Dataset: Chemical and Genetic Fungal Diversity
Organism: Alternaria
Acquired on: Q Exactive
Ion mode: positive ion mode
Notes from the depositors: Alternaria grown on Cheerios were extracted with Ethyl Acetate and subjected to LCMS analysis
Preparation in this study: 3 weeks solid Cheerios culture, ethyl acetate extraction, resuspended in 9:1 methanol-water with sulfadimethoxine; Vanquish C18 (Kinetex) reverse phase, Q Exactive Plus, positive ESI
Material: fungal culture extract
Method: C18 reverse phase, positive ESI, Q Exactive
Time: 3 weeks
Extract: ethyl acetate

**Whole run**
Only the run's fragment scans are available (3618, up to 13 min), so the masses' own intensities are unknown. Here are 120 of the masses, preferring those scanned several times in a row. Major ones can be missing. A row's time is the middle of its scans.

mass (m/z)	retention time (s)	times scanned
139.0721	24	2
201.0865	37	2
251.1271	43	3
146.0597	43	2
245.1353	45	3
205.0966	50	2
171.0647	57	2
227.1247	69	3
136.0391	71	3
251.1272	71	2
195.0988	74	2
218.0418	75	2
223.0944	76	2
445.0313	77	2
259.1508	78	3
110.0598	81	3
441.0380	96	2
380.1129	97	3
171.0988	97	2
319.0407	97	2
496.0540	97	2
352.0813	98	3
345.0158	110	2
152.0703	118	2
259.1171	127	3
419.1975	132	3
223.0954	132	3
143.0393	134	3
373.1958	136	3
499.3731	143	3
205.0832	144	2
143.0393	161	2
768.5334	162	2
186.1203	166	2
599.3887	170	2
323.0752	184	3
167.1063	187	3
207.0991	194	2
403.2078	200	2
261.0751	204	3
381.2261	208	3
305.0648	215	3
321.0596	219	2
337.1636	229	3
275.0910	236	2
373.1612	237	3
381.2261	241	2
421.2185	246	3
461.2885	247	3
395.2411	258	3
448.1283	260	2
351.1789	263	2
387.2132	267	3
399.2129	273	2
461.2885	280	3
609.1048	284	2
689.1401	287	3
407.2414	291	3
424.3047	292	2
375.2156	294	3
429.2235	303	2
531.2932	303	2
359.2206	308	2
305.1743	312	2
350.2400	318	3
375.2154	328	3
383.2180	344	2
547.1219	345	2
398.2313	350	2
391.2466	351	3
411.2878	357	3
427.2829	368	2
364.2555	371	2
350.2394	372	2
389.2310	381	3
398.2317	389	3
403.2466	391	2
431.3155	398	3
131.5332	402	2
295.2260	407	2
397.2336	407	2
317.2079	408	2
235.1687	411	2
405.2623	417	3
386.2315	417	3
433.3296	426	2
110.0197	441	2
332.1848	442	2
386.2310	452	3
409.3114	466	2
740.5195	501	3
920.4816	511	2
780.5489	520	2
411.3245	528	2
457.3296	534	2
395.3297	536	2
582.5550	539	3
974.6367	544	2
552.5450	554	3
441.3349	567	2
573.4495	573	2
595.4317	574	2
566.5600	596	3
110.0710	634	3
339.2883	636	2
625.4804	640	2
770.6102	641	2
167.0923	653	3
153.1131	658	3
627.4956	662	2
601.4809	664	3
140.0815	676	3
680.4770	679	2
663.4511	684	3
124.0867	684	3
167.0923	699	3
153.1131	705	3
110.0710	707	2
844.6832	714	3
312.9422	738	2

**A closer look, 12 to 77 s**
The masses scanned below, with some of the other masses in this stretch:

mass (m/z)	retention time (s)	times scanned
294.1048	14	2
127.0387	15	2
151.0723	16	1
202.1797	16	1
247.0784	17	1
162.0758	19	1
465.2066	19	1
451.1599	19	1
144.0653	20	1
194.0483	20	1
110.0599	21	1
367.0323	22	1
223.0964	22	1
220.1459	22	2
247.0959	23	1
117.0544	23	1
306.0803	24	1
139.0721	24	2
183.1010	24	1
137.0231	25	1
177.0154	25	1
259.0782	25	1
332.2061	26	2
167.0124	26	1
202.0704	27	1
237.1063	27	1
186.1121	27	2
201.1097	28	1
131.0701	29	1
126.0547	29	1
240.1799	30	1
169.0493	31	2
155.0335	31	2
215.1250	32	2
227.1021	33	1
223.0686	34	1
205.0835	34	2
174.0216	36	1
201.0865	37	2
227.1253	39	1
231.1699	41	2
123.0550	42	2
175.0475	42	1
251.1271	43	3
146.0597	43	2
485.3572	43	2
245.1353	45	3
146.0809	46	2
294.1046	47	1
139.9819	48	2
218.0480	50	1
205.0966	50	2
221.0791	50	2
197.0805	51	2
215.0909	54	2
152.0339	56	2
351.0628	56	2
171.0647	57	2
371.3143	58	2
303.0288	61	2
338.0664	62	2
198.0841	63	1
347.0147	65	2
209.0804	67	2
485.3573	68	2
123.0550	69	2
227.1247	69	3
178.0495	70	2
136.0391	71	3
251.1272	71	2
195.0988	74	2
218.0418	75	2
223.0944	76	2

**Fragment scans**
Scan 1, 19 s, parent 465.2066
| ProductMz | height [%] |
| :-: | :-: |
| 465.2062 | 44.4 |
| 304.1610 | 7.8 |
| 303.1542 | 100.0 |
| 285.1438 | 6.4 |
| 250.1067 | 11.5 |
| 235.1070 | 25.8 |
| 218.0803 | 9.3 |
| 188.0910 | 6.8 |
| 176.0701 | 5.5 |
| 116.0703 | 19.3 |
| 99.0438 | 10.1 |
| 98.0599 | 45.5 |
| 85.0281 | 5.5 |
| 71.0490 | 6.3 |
Tentatively COC1=C(NC(CCC(N)=O)COC2OC(CO)C(O)C(O)C2O)CC(O)(CO)CC1=O or a related isomer (C19H32N2O11, [M+H]+).
Assigned peaks: 465.2062 C19H33N2O11+ precursor | 303.1542 C13H23N2O6+ | 285.1438 C13H21N2O5+ | 250.1067 C13H16NO4+ | 235.1070 C12H15N2O3+ | 218.0803 C12H12NO3+ | 188.0910 C8H14NO4+ | 176.0701 C10H10NO2+ | 116.0703 C5H10NO2+ | 99.0438 C5H7O2+ | 98.0599 C5H8NO+ | 85.0281 C4H5O2+ | 71.0490 C4H7O+
Chance of each structure for C19H32N2O11 [M+H]+: COC1=C(NC(CCC(N)=O)COC2OC(CO)C(O)C(O)C2O)CC(O)(CO)CC1=O: 0.26 | COC1=C(NC(CCC(N)=O)COC2C(CO)OC(O)C(O)C2O)CC(O)(CO)CC1=O: 0.13 | something else: 0.61

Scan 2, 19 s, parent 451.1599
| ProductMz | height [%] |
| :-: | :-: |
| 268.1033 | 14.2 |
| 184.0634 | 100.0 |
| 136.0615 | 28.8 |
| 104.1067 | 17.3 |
Fragments with one fitting formula: 136.0615 C5H6N5+, 104.1067 C5H14NO+. Often a marker: 136.0615 (protonated adenine), 104.1067 (choline); isomers are possible. No confident formula. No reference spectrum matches.

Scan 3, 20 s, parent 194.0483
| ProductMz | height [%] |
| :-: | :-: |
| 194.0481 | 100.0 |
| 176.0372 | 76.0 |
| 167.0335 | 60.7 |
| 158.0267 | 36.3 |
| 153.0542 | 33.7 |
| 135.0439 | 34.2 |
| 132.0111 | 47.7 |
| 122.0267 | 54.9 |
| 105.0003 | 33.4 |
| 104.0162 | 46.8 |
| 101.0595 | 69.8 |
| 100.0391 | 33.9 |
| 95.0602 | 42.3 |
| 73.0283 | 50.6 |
Ion formula probably C6H12NO4S+.
Assigned peaks: 194.0481 C6H12NO4S+ precursor | 176.0372 C6H10NO3S+ (loss of H2O) | 158.0267 C6H8NO2S+ (loss of 2 H2O) | 132.0111 C4H6NO2S+ (loss of C2H6O2) | 122.0267 C3H8NO2S+ (loss of C3H4O2) | 105.0003 C3H5O2S+ (loss of C3H7NO2) | 104.0162 C3H6NOS+ (loss of C3H6O3) | 101.0595 C5H9O2+ (loss of CH3NO2S) | 100.0391 C4H6NO2+ (loss of C2H6O2S) | 73.0283 C3H5O2+

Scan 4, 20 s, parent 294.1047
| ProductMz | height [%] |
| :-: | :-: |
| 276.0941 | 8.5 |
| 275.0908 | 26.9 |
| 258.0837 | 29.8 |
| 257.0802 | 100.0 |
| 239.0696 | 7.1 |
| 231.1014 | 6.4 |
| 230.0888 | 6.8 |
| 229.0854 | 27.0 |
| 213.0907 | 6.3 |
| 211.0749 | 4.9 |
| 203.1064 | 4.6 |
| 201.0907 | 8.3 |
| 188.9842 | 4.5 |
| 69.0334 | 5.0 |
Ion formula probably C15H17O6+. What was isolated is the M+1 isotope of that ion.

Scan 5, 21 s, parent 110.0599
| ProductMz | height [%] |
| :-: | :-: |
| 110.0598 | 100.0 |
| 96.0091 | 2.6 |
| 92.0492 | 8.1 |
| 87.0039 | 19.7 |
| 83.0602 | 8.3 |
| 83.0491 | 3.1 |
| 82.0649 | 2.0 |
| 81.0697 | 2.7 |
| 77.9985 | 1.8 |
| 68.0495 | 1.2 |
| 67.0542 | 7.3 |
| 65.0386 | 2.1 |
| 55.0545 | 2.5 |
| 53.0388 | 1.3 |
Ion formula C6H8NO+; adduct and structure open.

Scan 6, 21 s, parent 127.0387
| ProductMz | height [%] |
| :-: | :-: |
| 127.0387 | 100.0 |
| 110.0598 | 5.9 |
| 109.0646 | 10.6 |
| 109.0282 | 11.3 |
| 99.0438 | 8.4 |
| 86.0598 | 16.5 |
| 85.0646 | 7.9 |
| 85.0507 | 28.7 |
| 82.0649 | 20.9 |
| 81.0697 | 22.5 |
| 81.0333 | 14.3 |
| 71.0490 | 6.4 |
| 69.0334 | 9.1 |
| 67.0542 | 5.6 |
Ion formula C6H7O3+; adduct and structure open.

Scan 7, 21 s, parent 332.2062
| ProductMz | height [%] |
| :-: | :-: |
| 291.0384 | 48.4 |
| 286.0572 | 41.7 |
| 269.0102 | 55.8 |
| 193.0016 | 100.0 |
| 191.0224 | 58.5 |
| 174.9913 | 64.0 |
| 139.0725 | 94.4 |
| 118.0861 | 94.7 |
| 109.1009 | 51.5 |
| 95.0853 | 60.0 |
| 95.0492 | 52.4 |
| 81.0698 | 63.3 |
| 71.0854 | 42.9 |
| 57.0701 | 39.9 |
Ion formula probably C16H30NO6+. This scan alone may not settle the call.
Assigned peaks: 109.1009 C8H13+ | 95.0853 C7H11+ | 95.0492 C6H7O+ | 81.0698 C6H9+ | 71.0854 C5H11+ | 57.0701 C4H9+

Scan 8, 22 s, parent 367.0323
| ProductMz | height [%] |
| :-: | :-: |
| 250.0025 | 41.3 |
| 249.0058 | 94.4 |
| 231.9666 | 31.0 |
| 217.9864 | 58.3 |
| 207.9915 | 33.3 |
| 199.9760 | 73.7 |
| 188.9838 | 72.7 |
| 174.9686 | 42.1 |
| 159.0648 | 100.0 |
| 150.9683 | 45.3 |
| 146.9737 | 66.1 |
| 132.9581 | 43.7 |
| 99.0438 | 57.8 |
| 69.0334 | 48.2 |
Fragments with one fitting formula: 159.0648 C7H11O4+, 99.0438 C5H7O2+, 69.0334 C4H5O+. No confident formula. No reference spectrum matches.

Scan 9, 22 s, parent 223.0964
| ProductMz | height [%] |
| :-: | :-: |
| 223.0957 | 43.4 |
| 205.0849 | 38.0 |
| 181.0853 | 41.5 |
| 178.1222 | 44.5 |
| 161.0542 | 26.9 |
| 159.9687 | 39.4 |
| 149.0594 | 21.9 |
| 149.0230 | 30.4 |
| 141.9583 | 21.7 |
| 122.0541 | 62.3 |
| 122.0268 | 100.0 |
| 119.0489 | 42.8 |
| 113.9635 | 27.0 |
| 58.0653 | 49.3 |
Likely formula C12H14O4 ([M+H]+, ion C12H15O4+).

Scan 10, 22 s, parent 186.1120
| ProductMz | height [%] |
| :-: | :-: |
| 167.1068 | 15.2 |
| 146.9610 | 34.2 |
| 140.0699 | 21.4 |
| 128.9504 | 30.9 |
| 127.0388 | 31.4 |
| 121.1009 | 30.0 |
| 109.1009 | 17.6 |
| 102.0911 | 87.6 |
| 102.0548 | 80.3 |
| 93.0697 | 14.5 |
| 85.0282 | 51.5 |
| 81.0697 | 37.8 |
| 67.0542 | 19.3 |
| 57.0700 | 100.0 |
Likely formula C9H15NO3 ([M+H]+, ion C9H16NO3+).
Assigned peaks: 140.0699 C7H10NO2+ (loss of C2H6O) | 127.0388 C6H7O3+ (loss of C3H9N) | 109.1009 C8H13+ (loss of CH3NO3) | 102.0911 C5H12NO+ (loss of C4H4O2) | 102.0548 C4H8NO2+ (loss of C5H8O) | 93.0697 C7H9+ (loss of C2H7NO3) | 85.0282 C4H5O2+ | 81.0697 C6H9+ | 67.0542 C5H7+ | 57.0700 C4H9+
Chance of each structure for C9H15NO3 [M+H]+: CC(=O)CC(=O)NC(=O)CC(C)C (in silico): 0.07 | 2-methyl-N-(3-oxobutanoyl)butanamide, CCC(C)C(=O)NC(=O)CC(C)=O: 0.06 | N-(3-oxobutanoyl)pentanamide, CCCCC(=O)NC(=O)CC(C)=O: 0.04 | something else: 0.83

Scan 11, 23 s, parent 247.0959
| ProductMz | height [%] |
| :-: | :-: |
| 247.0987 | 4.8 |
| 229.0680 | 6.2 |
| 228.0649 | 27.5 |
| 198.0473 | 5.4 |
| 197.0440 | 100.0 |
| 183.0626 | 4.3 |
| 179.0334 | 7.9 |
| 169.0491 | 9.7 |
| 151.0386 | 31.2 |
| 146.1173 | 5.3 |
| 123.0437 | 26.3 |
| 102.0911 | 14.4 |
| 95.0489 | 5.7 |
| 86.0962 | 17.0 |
Fragments with one fitting formula: 169.0491 C8H9O4+, 123.0437 C7H7O2+, 102.0911 C5H12NO+, 95.0489 C6H7O+, 86.0962 C5H12N+. Often a marker: 86.0962 (leucine or isoleucine immonium); isomers are possible. No confident formula. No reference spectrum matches.

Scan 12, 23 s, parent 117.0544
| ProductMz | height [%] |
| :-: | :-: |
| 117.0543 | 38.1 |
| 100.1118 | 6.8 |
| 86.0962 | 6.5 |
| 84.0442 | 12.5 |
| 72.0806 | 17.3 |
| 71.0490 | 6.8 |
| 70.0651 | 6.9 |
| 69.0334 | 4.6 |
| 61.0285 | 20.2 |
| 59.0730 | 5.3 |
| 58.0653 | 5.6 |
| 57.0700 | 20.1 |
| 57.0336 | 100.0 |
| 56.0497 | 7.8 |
Likely formula C5H8O3 ([M+H]+, ion C5H9O3+).
Assigned peaks: 117.0543 C5H9O3+ precursor | 71.0490 C4H7O+ (loss of CH2O2) | 69.0334 C4H5O+ (loss of CH4O2) | 61.0285 C2H5O2+ (loss of C3H4O) | 57.0336 C3H5O+ (loss of C2H4O2)

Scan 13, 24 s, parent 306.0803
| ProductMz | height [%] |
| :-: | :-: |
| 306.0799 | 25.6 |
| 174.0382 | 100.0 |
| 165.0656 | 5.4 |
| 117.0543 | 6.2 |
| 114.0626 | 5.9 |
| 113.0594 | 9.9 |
[M+Na]+ of C10H13N5O5; probably Guanosine, Nc1nc2c(ncn2C2OC(CO)C(O)C2O)c(=O)[nH]1 or a near isomer. Class: Purine nucleosides.
Assigned peaks: 306.0799 C10H13N5NaO5+ precursor | 174.0382 C5H5N5NaO+ | 165.0656 C8H9N2O2+ | 117.0543 C5H9O3+ | 113.0594 C6H9O2+
Chance of each structure for C10H13N5O5 [M+Na]+: Guanosine, Nc1nc2c(ncn2C2OC(CO)C(O)C2O)c(=O)[nH]1: 0.37 | something else: 0.63

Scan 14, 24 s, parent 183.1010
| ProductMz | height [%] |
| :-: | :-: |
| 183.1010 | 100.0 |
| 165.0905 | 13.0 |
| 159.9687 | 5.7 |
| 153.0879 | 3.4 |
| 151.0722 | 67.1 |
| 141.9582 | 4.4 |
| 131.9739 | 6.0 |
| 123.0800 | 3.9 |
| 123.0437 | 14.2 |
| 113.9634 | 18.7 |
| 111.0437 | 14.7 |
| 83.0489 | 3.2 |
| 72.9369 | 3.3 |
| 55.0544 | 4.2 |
Ion formula C10H15O3+; adduct and structure open. This scan alone may not settle the call.

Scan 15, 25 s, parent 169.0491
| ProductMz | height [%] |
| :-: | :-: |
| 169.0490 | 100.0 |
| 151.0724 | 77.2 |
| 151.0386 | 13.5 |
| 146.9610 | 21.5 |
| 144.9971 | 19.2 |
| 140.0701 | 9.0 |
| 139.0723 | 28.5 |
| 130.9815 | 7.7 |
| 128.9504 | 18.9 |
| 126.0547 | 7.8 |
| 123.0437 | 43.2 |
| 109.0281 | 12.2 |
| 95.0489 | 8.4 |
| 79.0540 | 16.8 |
Likely formula C8H8O4 ([M+H]+, ion C8H9O4+).

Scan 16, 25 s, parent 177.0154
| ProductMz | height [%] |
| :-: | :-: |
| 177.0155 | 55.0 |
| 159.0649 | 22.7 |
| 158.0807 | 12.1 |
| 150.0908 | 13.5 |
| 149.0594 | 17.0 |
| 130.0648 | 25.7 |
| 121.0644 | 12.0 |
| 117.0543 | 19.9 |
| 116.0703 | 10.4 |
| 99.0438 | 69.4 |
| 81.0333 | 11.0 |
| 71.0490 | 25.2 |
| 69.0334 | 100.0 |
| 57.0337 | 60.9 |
Ion formula C7H6NaO4+; adduct and structure open. This ion alone may not settle the call.

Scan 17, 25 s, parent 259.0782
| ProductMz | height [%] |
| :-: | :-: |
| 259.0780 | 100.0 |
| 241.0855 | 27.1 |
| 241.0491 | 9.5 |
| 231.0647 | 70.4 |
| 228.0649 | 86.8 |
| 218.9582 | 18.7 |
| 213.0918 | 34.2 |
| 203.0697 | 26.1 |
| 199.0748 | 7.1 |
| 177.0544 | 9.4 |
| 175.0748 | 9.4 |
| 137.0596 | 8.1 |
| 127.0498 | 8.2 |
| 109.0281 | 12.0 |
Ion formula probably C9H16NaO7+. This ion alone may not settle the call.

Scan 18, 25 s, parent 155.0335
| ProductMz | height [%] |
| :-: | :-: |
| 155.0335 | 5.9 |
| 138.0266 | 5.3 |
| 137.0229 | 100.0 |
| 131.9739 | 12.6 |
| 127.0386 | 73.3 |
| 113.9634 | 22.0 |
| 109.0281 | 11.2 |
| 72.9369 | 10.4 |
Likely formula C7H6O4 ([M+H]+, ion C7H7O4+).
Assigned peaks: 155.0335 C7H7O4+ precursor | 137.0229 C7H5O3+ (loss of H2O) | 127.0386 C6H7O3+ (loss of CO) | 109.0281 C6H5O2+ (loss of CH2O2)

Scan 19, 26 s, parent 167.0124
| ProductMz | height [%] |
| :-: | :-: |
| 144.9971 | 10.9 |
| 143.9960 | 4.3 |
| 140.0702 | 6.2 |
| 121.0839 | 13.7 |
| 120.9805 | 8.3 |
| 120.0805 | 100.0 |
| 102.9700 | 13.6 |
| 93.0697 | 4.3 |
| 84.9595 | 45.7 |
Likely calcium adduct ion: CaC5H7N2O2+. This scan alone may not settle the call.

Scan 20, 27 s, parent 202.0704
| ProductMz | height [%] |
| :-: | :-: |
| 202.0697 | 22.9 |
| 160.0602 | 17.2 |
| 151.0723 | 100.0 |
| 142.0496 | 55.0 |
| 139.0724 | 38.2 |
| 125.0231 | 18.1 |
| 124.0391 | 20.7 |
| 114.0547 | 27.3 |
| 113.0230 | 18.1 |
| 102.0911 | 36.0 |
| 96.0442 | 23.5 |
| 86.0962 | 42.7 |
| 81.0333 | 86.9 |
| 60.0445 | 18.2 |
Ion formula probably C8H12NO5+.
Assigned peaks: 202.0697 C8H12NO5+ precursor | 160.0602 C6H10NO4+ (loss of C2H2O) | 142.0496 C6H8NO3+ (loss of C2H4O2) | 125.0231 C6H5O3+ (loss of C2H7NO2) | 124.0391 C6H6NO2+ (loss of C2H6O3) | 114.0547 C5H8NO2+ (loss of C3H4O3) | 113.0230 C5H5O3+ (loss of C3H7NO2) | 102.0911 C5H12NO+ (loss of C3O4) | 96.0442 C5H6NO+ | 86.0962 C5H12N+ | 81.0333 C5H5O+ | 60.0445 C2H6NO+
Chance of each structure for C8H13NO6 [M+H-H2O]+: CC(=O)NC1C(=O)OC(CO)C(O)C1O: 0.18 | something else: 0.82

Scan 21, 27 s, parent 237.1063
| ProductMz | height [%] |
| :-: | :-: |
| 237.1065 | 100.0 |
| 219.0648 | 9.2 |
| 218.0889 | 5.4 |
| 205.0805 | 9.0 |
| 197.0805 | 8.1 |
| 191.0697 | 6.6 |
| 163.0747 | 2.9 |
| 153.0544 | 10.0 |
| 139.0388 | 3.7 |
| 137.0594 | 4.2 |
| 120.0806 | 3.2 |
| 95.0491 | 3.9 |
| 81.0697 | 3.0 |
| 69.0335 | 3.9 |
Losses from the precursor: CH4O to 205.0805. Fragments with one fitting formula: 120.0806 C8H10N+, 95.0491 C6H7O+, 81.0697 C6H9+, 69.0335 C4H5O+. Often a marker: 120.0806 (phenylalanine immonium); isomers are possible. No confident formula. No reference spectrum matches.

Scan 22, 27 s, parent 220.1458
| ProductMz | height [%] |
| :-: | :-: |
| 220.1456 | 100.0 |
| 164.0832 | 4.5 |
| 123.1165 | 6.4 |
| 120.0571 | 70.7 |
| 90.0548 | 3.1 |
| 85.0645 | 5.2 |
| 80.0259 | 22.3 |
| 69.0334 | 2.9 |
Likely formula C11H22ClNO ([M+H]+, ion C11H23ClNO+). Class: Piperidines.
Assigned peaks: 220.1456 C11H23ClNO+ precursor | 164.0832 C7H15ClNO+ (loss of C4H8) | 123.1165 C9H15+ | 120.0571 C5H11ClN+ | 85.0645 C5H9O+ | 80.0259 C2H7ClN+ | 69.0334 C4H5O+
Chance of each structure for C11H22ClNO [M+H]+: CC1(C)CC(O)CC(C)(C)N1CCCl (in silico): 0.18 | something else: 0.82

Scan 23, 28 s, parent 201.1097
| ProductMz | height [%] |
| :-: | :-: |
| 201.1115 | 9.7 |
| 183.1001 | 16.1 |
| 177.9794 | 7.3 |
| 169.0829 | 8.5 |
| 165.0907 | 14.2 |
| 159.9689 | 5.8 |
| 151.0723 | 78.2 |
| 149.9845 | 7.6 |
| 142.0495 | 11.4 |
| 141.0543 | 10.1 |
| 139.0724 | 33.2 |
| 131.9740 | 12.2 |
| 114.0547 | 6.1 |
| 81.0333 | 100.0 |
Likely formula C10H16O4 ([M+H]+, ion C10H17O4+).

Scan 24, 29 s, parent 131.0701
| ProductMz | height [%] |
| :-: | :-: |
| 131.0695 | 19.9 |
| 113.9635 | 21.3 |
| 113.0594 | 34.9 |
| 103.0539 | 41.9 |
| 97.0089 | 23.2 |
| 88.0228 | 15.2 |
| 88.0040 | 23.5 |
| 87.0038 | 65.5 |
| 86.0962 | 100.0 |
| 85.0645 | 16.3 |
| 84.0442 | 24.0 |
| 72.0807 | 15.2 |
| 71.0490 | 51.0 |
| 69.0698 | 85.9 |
Losses from the precursor: H2O to 113.0594, CH2O2 to 85.0645, C2H4O2 to 71.0490. Fragments with one fitting formula: 113.0594 C6H9O2+, 85.0645 C5H9O+, 84.0442 C4H6NO+, 71.0490 C4H7O+, 69.0698 C5H9+. Often a marker: 84.0442 (glutamate or glutamine fragment); isomers are possible. No confident formula. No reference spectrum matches.

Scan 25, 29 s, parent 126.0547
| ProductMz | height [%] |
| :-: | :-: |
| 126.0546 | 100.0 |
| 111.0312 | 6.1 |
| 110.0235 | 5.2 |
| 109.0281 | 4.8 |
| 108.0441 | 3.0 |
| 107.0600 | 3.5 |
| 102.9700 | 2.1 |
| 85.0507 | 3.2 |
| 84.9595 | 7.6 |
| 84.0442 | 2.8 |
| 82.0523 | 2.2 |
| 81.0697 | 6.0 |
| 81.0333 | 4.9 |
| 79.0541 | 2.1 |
Ion formula C6H8NO2+; adduct and structure open.
Assigned peaks: 126.0546 C6H8NO2+ precursor | 111.0312 C5H5NO2+• | 110.0235 C5H4NO2+ (loss of CH4) | 109.0281 C6H5O2+ (loss of NH3) | 108.0441 C6H6NO+ (loss of H2O) | 84.0442 C4H6NO+ (loss of C2H2O) | 81.0333 C5H5O+ (loss of CH3NO)

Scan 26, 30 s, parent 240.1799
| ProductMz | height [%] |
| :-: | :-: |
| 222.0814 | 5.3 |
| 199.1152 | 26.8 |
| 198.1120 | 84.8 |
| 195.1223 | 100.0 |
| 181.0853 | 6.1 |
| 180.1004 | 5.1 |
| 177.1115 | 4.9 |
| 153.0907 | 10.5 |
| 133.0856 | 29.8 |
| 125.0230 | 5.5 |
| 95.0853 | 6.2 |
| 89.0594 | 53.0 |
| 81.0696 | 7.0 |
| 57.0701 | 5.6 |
Likely formula C10H22O5 ([M+NH4]+, ion C10H26NO5+).
Assigned peaks: 195.1223 C8H19O5+ (loss of C2H7N) | 177.1115 C8H17O4+ | 95.0853 C7H11+ | 89.0594 C4H9O2+ | 81.0696 C6H9+ | 57.0701 C4H9+
Chance of each structure for C10H22O5 [M+NH4]+: 3,6,9,12-Tetraoxatetradecan-1-ol, CCOCCOCCOCCOCCO: 0.20 | something else: 0.80

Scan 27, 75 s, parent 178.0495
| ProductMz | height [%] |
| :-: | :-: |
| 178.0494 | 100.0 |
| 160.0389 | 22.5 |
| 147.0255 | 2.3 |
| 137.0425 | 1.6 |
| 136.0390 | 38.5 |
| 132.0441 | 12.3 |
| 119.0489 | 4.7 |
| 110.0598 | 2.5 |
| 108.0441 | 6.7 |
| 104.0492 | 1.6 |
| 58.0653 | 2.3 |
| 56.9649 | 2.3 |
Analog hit: N-Acetyl Mesalazine | CC(=O)Nc1ccc(O)c(C(=O)O)c1 | [M+H]+ | delta -18.0106 | -H2O. (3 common, 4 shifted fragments) Ion formula C9H8NO3+. The formula is firmer than the structure.
Assigned peaks: 178.0494 C9H8NO3+ precursor | 160.0389 C9H6NO2+ (loss of H2O) | 136.0390 C7H6NO2+ (loss of C2H2O) | 132.0441 C8H6NO+ (loss of CH2O2) | 108.0441 C6H6NO+ (loss of C3H2O2)

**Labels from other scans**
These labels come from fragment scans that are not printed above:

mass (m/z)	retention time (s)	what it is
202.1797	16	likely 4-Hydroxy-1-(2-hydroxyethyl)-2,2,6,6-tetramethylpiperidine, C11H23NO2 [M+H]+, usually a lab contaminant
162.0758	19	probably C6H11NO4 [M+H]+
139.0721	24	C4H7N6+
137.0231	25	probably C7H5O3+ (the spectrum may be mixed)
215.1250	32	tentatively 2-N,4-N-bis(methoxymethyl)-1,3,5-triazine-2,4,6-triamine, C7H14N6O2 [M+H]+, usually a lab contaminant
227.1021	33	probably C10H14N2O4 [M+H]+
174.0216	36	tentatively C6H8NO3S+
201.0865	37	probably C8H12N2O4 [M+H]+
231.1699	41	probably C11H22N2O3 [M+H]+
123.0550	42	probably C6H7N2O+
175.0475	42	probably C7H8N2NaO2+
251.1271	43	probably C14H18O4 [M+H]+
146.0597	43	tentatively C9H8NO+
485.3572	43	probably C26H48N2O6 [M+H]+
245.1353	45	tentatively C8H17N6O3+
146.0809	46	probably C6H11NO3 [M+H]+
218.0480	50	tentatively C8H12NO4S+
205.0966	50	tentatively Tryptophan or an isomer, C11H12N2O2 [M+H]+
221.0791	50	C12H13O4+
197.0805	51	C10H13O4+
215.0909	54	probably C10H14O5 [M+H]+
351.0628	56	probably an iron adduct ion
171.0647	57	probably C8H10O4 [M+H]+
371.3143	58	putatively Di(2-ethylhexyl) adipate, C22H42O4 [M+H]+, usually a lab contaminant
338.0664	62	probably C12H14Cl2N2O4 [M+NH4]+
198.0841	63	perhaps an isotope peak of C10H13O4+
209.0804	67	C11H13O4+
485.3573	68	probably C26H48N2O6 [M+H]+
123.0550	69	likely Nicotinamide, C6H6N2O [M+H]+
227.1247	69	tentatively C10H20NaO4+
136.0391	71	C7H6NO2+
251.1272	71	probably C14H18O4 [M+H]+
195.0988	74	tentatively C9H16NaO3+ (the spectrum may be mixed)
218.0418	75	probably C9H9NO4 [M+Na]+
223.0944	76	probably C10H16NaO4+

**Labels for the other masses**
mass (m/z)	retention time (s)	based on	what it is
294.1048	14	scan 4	perhaps an isotope peak of C15H17O6+
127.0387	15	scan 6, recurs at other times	probably C6H7O3+ (perhaps background, or a peak's tail)
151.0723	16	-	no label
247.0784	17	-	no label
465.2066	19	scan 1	tentatively COC1=C(NC(CCC(N)=O)COC2OC(CO)C(O)C(O)C2O)CC(O)(CO)CC1=O or an isomer, C19H32N2O11 [M+H]+
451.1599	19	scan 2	no label
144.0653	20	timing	probably [M+H-H2O]+ of the molecule that gives 162.0758 (C6H11NO4)
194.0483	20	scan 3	tentatively C6H12NO4S+
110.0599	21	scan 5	probably C6H8NO+
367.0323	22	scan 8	no label
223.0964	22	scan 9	probably C12H14O4 [M+H]+
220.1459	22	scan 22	probably C11H22ClNO [M+H]+
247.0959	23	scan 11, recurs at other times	no label (perhaps background, or a peak's tail)
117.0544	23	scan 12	probably C5H8O3 [M+H]+
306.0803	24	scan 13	likely Guanosine or an isomer, C10H13N5O5 [M+Na]+
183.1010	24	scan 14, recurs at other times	probably C10H15O3+ (perhaps background, or a peak's tail)
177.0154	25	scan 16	probably C7H6NaO4+
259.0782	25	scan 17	tentatively C9H16NaO7+
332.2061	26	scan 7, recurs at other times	tentatively C16H30NO6+ (perhaps background, or a peak's tail)
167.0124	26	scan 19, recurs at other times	probably a calcium adduct ion (perhaps background, or a peak's tail)
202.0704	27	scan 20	tentatively C8H12NO5+
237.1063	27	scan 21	no label
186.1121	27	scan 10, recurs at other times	probably C9H15NO3 [M+H]+ (perhaps background, or a peak's tail)
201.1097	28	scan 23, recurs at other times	probably C10H16O4 [M+H]+ (perhaps background, or a peak's tail)
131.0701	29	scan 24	no label
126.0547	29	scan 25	C6H8NO2+
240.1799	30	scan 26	probably C10H22O5 [M+NH4]+
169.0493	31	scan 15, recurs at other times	probably C8H8O4 [M+H]+ (perhaps background, or a peak's tail)
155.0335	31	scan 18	probably C7H6O4 [M+H]+
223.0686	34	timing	probably [M+Na]+ of the molecule that gives 201.0865 (C8H12N2O4)
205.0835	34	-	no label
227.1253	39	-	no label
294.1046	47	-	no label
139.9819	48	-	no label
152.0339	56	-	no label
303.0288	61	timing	probably [M+H-H2O]+ of the molecule that gives 338.0664 (C12H14Cl2N2O4)
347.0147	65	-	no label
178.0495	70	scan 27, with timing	probably [M+H-H2O]+ of the molecule that gives 218.0418 (C9H9NO4)

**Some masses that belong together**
- At 19 s, 2 masses probably come from one molecule, C6H11NO4: 162.0758 [M+H]+ and 144.0653 [M+H-H2O]+.
- At 37 s, 2 masses probably come from one molecule, C8H12N2O4: 201.0865 [M+H]+ and 223.0686 [M+Na]+.
- At 62 s, 2 masses probably come from one molecule, C12H14Cl2N2O4: 338.0664 [M+NH4]+ and 303.0288 [M+H-H2O]+.
- At 75 s, 2 masses probably come from one molecule, C9H9NO4: 218.0418 [M+Na]+ and 178.0495 [M+H-H2O]+.